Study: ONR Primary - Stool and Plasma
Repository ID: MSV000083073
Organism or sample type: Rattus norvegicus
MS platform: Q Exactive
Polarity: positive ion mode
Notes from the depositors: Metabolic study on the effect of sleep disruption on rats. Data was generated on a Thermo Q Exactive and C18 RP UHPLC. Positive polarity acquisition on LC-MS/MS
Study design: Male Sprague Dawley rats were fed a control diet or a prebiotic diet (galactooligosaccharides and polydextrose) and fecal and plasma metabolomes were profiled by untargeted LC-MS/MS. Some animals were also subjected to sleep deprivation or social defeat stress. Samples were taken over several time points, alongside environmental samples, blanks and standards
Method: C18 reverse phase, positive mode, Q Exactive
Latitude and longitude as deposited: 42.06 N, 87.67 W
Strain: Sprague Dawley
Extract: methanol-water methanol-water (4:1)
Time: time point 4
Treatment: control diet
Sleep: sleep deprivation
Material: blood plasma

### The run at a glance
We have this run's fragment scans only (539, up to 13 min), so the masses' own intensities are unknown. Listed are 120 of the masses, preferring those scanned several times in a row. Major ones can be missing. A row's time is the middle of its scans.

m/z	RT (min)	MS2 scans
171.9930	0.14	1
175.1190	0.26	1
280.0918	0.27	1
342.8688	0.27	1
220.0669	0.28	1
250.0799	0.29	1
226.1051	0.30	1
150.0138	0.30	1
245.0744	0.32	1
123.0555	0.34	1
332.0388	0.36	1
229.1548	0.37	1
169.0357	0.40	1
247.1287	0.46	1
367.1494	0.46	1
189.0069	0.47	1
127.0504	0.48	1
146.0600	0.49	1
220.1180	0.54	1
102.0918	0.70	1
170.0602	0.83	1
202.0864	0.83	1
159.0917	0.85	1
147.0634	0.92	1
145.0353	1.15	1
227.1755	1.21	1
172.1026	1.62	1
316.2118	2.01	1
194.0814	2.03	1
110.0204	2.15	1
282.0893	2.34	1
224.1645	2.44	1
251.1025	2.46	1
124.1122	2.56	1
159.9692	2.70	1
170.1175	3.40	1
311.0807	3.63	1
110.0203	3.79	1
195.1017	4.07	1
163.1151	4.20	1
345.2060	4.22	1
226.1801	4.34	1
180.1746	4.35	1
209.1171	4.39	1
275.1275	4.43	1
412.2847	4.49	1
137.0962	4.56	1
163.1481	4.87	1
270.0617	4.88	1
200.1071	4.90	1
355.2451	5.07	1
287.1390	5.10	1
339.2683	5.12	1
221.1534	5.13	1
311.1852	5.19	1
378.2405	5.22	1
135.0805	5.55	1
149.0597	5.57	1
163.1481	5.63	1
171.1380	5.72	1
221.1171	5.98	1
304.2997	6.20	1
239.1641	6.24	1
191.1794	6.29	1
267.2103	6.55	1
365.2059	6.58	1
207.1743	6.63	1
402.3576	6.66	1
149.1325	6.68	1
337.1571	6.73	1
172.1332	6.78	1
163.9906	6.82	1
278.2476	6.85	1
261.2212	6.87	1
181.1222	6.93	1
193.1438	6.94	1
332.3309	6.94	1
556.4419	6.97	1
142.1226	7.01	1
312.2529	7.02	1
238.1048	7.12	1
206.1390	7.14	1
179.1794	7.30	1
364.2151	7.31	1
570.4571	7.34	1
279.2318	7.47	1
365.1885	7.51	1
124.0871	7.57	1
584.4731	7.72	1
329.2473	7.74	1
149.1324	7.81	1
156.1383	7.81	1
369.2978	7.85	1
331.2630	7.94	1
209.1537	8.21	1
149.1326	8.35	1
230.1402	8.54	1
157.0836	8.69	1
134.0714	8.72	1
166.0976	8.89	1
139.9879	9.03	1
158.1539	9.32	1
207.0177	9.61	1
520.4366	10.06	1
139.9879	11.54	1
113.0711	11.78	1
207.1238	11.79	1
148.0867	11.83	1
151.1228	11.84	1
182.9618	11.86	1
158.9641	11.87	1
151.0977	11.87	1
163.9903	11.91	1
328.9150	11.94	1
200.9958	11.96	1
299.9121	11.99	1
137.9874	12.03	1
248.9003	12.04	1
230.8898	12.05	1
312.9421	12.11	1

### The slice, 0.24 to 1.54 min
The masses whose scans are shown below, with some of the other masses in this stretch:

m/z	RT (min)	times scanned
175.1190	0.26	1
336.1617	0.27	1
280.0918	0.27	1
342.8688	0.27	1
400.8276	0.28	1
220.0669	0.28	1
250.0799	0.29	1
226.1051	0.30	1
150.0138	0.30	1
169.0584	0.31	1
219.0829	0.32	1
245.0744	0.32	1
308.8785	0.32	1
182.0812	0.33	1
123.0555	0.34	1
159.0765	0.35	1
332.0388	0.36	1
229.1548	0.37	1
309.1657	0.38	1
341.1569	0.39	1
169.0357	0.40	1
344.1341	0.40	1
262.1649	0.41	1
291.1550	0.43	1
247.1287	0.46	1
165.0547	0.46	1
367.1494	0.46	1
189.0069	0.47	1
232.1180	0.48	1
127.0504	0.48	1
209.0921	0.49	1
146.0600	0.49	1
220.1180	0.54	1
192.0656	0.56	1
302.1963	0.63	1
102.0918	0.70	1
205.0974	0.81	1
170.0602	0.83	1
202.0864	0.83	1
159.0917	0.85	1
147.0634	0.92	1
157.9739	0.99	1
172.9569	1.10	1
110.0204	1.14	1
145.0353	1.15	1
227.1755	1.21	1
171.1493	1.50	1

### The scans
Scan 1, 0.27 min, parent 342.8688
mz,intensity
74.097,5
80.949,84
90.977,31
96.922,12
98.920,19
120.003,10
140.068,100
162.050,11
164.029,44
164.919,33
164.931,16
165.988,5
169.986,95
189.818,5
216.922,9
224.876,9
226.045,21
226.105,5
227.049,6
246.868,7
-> Reads as inorganic or metal-containing ion. Estimated probability 0.80.

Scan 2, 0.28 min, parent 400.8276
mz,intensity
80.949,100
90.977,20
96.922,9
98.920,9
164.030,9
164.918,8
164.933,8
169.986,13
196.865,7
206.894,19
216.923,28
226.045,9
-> Reads as inorganic or metal-containing ion. Estimated probability 0.80.

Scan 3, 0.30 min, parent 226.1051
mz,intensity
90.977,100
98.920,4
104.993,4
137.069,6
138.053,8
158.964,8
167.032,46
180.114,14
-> Best ion formula, uncertain: C9H17NNaO4+.

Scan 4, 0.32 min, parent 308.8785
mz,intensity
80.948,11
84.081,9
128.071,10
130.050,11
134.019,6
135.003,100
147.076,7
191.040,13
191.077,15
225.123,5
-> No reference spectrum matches. No confident formula. Small ions: 84.081 C5H10N+.

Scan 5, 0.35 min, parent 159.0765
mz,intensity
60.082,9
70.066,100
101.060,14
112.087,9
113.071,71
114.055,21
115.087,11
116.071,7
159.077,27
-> The ion is C6H11N2O3+. Estimated probability 1.00. Class: Carboxylic acids and derivatives.
Peak formulas, by exact mass: 60.082 C3H10N+ loss of C3HNO3; 70.066 C4H8N+ loss of C2H3NO3; 101.060 C5H9O2+ loss of CH2N2O; 113.071 C5H9N2O+ loss of CH2O2; 114.055 C5H8NO2+ loss of CH3NO; 115.087 C5H11N2O+ loss of CO2; 116.071 C5H10NO2+ loss of HNCO; 159.077 precursor

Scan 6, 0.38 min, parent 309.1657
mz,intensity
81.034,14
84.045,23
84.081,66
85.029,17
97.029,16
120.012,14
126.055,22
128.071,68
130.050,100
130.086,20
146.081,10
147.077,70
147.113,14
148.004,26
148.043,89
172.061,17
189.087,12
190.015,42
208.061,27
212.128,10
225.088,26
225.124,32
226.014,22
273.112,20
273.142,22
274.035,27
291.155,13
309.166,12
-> Ion C12H25N2O7+, likely [M+H]+ of C12H24N2O7; structure open. Estimated probability 0.97. Class: Carboxylic acids and derivatives.
Peak formulas, by exact mass: 81.034 C5H5O+; 84.045 C4H6NO+; 84.081 C5H10N+; 85.029 C4H5O2+; 97.029 C5H5O2+; 126.055 C6H8NO2+; 128.071 C6H10NO2+ loss of C6H15NO5; 130.050 C5H8NO3+ loss of C7H17NO4; 130.086 C6H12NO2+ loss of C6H13NO5; 146.081 C6H12NO3+ loss of C6H13NO4; 147.077 C5H11N2O3+ loss of C7H14O4; 147.113 C6H15N2O2+ loss of C6H10O5; 189.087 C7H13N2O4+ loss of C5H12O3; 212.128 C11H18NO3+; 225.088 C10H13N2O4+; 225.124 C11H17N2O3+; 291.155 C12H23N2O6+ loss of H2O; 309.166 precursor
Structure candidates for C12H24N2O7 [M+H]+, most likely first: 31% fructosyl-lysine, NC(CCCCNCC(=O)C(O)C(O)C(O)CO)C(=O)O; 5% NCCCCC(NCC1(O)OC(CO)C(O)C1O)C(=O)O; 5% NCCCCC(NCC(=O)C(O)C(O)C(O)CO)C(=O)O; 59% not listed

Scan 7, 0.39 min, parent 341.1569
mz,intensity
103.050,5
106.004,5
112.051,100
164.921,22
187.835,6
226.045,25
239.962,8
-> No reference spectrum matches. Formula candidates: C13H21N6O5+ 0.15. Small ions: 112.051 C4H6N3O+.

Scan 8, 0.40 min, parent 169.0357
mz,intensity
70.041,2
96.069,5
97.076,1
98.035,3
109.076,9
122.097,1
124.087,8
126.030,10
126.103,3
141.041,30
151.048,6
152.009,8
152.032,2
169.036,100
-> Likely Uric acid, O=c1[nH]c(=O)c2[nH]c(O)nc2[nH]1 (C5H4N4O3, [M+H]+). Estimated probability 0.86. Class: Imidazopyrimidines.
Peak formulas, by exact mass: 98.035 C3H4N3O+ loss of C2HNO2; 126.030 C4H4N3O2+ loss of HNCO; 141.041 C4H5N4O2+ loss of CO; 169.036 precursor
Structure candidates for C5H4N4O3 [M+H]+, most likely first: 86% Uric acid, O=c1[nH]c(=O)c2[nH]c(O)nc2[nH]1; 4% 2,4-dihydro-1H-pyrazolo[4,3-d]pyrimidine-3,5,7-trione, O=c1[nH]c(=O)c2[nH][nH]c(=O)c2[nH]1; 10% not listed

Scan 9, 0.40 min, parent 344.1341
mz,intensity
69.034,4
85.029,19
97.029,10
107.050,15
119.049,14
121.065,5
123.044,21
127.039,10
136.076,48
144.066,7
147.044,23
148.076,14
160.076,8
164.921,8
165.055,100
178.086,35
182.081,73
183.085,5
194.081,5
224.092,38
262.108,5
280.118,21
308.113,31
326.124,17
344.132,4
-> Ion C15H22NO8+, likely [M+H]+ of C15H21NO8; structure open. Estimated probability 0.99. Class: Carboxylic acids and derivatives.
Peak formulas, by exact mass: 69.034 C4H5O+; 85.029 C4H5O2+; 97.029 C5H5O2+; 107.050 C7H7O+; 119.049 C8H7O+; 121.065 C8H9O+; 123.044 C7H7O2+; 127.039 C6H7O3+; 136.076 C8H10NO+; 144.066 C6H10NO3+; 147.044 C9H7O2+ loss of C6H15NO6; 148.076 C9H10NO+ loss of C6H12O7; 160.076 C10H10NO+ loss of C5H12O7; 165.055 C9H9O3+ loss of C6H13NO5; 178.086 C10H12NO2+ loss of C5H10O6; 182.081 C9H12NO3+ loss of C6H10O5; 194.081 C10H12NO3+ loss of C5H10O5; 224.092 C11H14NO4+ loss of C4H8O4; 262.108 C14H16NO4+; 280.118 C14H18NO5+ loss of CH2O2 + H2O; 308.113 C15H18NO6+ loss of 2 H2O; 326.124 C15H20NO7+ loss of H2O; 344.132 precursor
Structure candidates for C15H21NO8 [M+H]+, most likely first: 10% O=C(O)C(Cc1ccc(O)cc1)NC1OC(CO)C(O)C(O)C1O; 8% N-Fructosyl tyrosine, O=C(O)C(Cc1ccc(O)cc1)NCC1(O)OC(CO)C(O)C1O; 8% N-(1-deoxy-fructopyranos-1-yl)-tyrosine betaine, O=C(O)C(Cc1ccc(O)cc1)NCC1(O)OCC(O)C(O)C1O; 5% O=C(O)C(Cc1ccc(O)cc1)NC1(CO)OC(CO)C(O)C1O; 3% O=CC(NC(Cc1ccc(O)cc1)C(=O)O)C(O)C(O)C(O)CO (in silico); 66% not listed

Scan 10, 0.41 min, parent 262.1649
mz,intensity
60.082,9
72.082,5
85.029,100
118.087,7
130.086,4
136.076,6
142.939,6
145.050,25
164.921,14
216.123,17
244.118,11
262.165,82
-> Lipid: CAR 5:0;O (C12H23NO5, [M+H]+).
Peak formulas, by exact mass: 60.082 C3H10N+; 72.082 C4H10N+ loss of C8H14O5; 85.029 C4H5O2+ loss of C8H19NO3; 118.087 C5H12NO2+ loss of C7H12O3; 130.086 C6H12NO2+ loss of C6H12O3; 136.076 C8H10NO+; 145.050 C6H9O4+ loss of C6H15NO; 216.123 C10H18NO4+ loss of C2H6O; 262.165 precursor

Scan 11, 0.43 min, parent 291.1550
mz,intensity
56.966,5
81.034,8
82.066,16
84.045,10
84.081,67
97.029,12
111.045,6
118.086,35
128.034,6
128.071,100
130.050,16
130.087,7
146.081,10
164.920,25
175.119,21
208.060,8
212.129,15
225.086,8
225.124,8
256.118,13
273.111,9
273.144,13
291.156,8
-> Appears at about the same time as scan 6, and together they fit one molecule, C12H24N2O7, as [M+H]+ there and [M+H-H2O]+ here. The ion is then C12H23N2O6+.
Peak formulas, by exact mass: 81.034 C5H5O+; 82.066 C5H8N+; 84.045 C4H6NO+; 84.081 C5H10N+; 97.029 C5H5O2+ loss of C7H18N2O4; 111.045 C6H7O2+ loss of C6H16N2O4; 118.086 C5H12NO2+ loss of C7H11NO4; 128.034 C5H6NO3+ loss of C7H17NO3; 128.071 C6H10NO2+ loss of C6H13NO4; 130.050 C5H8NO3+ loss of C7H15NO3; 130.087 C6H12NO2+ loss of C6H11NO4; 146.081 C6H12NO3+ loss of C6H11NO3; 212.129 C11H18NO3+ loss of CH5NO3; 225.124 C11H17N2O3+; 256.118 C12H18NO5+ loss of H2O + NH3; 291.156 precursor

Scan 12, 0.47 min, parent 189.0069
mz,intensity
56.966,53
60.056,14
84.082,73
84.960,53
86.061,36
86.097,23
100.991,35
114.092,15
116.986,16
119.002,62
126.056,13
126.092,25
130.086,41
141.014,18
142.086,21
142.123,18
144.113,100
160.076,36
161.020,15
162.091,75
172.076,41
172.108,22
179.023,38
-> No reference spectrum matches. No confident formula. Losses from the precursor: C5H8O4 to 56.966.

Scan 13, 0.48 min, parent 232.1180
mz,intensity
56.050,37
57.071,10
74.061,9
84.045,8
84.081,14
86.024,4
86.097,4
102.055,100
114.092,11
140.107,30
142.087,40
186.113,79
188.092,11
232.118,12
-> Ion C10H18NO5+, likely [M+H]+ of C10H17NO5; structure open. Estimated probability 0.97. Class: Carboxylic acids and derivatives.
Peak formulas, by exact mass: 56.050 C3H6N+ loss of C7H12O5; 57.071 C4H9+ loss of C6H9NO5; 74.061 C3H8NO+ loss of C7H10O4; 84.045 C4H6NO+ loss of C6H12O4; 84.081 C5H10N+ loss of C5H8O5; 86.024 C3H4NO2+ loss of C7H14O3; 86.097 C5H12N+ loss of C5H6O5; 102.055 C4H8NO2+ loss of C6H10O3; 114.092 C6H12NO+ loss of C4H6O4; 140.107 C8H14NO+ loss of C2H4O4; 142.087 C7H12NO2+ loss of C3H6O3; 186.113 C9H16NO3+ loss of CH2O2; 188.092 C8H14NO4+ loss of C2H4O; 232.118 precursor

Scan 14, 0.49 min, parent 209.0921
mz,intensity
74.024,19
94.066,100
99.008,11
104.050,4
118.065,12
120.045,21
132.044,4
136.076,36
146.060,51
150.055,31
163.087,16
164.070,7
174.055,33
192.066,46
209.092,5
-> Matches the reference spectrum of Kynurenine. Formula C10H12N2O3, ion [M+H]+, structure Nc1ccccc1C(=O)CC(N)C(=O)O. Belongs to Organic oxygen compounds / Organooxygen compounds.
Peak formulas, by exact mass: 74.024 C2H4NO2+ loss of C8H9NO; 94.066 C6H8N+ (piece *c1ccccc1N); 99.008 C4H3O3+ loss of C6H10N2; 104.050 C7H6N+ loss of C3H7NO3; 118.065 C8H8N+ loss of C2H5NO3; 120.045 C7H6NO+ (piece *C(=O)c1ccccc1N); 132.044 C8H6NO+ loss of C2H7NO2; 136.076 C8H10NO+ (piece *CC(=O)c1ccccc1N); 146.060 C9H8NO+ loss of CH5NO2; 150.055 C8H8NO2+ loss of C2H5NO; 163.087 C9H11N2O+ loss of CH2O2; 164.070 C9H10NO2+ loss of CH3NO; 174.055 C10H8NO2+ loss of H2O + NH3; 192.066 C10H10NO3+ loss of NH3; 209.092 precursor

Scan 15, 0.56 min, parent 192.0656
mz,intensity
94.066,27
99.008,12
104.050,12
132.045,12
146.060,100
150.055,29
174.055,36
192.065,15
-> Elutes with scan 14, and the two masses fit one molecule, C10H12N2O3, as [M+H]+ there and [M+H-NH3]+ here. The ion is then C10H10NO3+.
Peak formulas, by exact mass: 94.066 C6H8N+ loss of C4H2O3; 99.008 C4H3O3+ loss of C6H7N; 104.050 C7H6N+ loss of C3H4O3; 132.045 C8H6NO+ loss of C2H4O2; 146.060 C9H8NO+ loss of CH2O2; 150.055 C8H8NO2+ loss of C2H2O; 174.055 C10H8NO2+ loss of H2O; 192.065 precursor

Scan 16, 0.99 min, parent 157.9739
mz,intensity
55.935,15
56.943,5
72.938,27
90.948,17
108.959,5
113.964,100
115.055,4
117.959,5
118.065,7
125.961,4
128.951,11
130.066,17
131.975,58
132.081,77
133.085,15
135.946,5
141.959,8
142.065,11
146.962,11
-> Reads as inorganic or metal-containing ion. Estimated probability 0.80.

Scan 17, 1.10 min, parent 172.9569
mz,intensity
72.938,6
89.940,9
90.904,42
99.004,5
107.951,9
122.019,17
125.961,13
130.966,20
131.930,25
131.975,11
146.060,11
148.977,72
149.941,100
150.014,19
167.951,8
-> Reads as inorganic or metal-containing ion. Estimated probability 0.80.

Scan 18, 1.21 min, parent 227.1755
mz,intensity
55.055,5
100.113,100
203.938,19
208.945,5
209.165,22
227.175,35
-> Ion C12H23N2O2+, likely [M+H]+ of C12H22N2O2; structure open. Estimated probability 0.79.
Peak formulas, by exact mass: 55.055 C4H7+ loss of C8H16N2O2; 100.113 C6H14N+ loss of C6H9NO2; 209.165 C12H21N2O+ loss of H2O; 227.175 precursor

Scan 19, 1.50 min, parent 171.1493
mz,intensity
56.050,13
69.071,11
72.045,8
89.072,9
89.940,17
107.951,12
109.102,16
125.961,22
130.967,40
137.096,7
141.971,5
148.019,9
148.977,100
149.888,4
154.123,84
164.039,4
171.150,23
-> The ion is C9H19N2O+. Some main peaks are unassigned, so the spectrum may be mixed.

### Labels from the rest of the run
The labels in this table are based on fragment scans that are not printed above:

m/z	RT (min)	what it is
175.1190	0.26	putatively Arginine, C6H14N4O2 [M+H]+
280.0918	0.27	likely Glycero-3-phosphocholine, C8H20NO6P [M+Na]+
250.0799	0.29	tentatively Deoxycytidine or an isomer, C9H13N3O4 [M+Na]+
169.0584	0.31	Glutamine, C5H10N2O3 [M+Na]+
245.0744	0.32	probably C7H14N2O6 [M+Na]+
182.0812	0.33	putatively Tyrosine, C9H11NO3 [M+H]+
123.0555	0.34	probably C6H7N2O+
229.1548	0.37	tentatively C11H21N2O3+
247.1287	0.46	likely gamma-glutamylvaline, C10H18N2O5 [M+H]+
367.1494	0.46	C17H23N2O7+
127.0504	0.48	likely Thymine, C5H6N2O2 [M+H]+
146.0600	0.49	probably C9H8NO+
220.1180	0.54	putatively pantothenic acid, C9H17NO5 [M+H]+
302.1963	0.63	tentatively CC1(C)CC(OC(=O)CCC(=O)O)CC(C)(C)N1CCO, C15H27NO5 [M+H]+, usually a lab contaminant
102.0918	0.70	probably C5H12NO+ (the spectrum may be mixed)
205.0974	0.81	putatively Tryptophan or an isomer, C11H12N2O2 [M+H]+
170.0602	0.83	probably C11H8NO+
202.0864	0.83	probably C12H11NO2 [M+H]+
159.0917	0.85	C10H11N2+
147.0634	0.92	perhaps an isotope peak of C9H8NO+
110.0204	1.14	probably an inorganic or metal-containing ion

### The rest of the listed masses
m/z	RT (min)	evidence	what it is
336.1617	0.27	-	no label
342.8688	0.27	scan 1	probably an inorganic or metal-containing ion
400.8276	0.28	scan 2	probably an inorganic or metal-containing ion
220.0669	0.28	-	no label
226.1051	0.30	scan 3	tentatively C9H17NNaO4+
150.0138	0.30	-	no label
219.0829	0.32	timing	probably [M+2Na-H]+ of the molecule that gives 175.1190 (putatively Arginine)
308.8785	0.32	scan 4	no label
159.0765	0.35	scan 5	C6H11N2O3+
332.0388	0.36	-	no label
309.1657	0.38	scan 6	probably C12H24N2O7 [M+H]+
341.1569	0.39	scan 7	no label
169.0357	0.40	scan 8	likely Uric acid, C5H4N4O3 [M+H]+
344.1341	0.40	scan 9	probably C15H21NO8 [M+H]+
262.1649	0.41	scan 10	CAR 5:0;O, C12H23NO5 [M+H]+
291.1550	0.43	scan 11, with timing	probably [M+H-H2O]+ of the molecule that gives 309.1657 (C12H24N2O7)
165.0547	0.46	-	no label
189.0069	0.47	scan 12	no label
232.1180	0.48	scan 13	probably C10H17NO5 [M+H]+
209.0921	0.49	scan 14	putatively Kynurenine, C10H12N2O3 [M+H]+
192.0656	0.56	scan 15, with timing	probably [M+H-NH3]+ of the molecule that gives 209.0921 (putatively Kynurenine)
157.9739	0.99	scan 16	probably an inorganic or metal-containing ion
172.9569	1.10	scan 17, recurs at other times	probably an inorganic or metal-containing ion (perhaps background, or a peak's tail)
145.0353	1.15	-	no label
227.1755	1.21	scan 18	probably C12H22N2O2 [M+H]+
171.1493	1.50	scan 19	probably C9H19N2O+ (the spectrum may be mixed)

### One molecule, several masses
- At 0.26 min, 2 masses probably come from one molecule, putatively Arginine (C6H14N4O2): 175.1190 [M+H]+ and 219.0829 [M+2Na-H]+.
- At 0.38 min, 2 masses probably come from one molecule, C12H24N2O7: 309.1657 [M+H]+ and 291.1550 [M+H-H2O]+.
- At 0.49 min, 2 masses probably come from one molecule, putatively Kynurenine (C10H12N2O3): 209.0921 [M+H]+ and 192.0656 [M+H-NH3]+.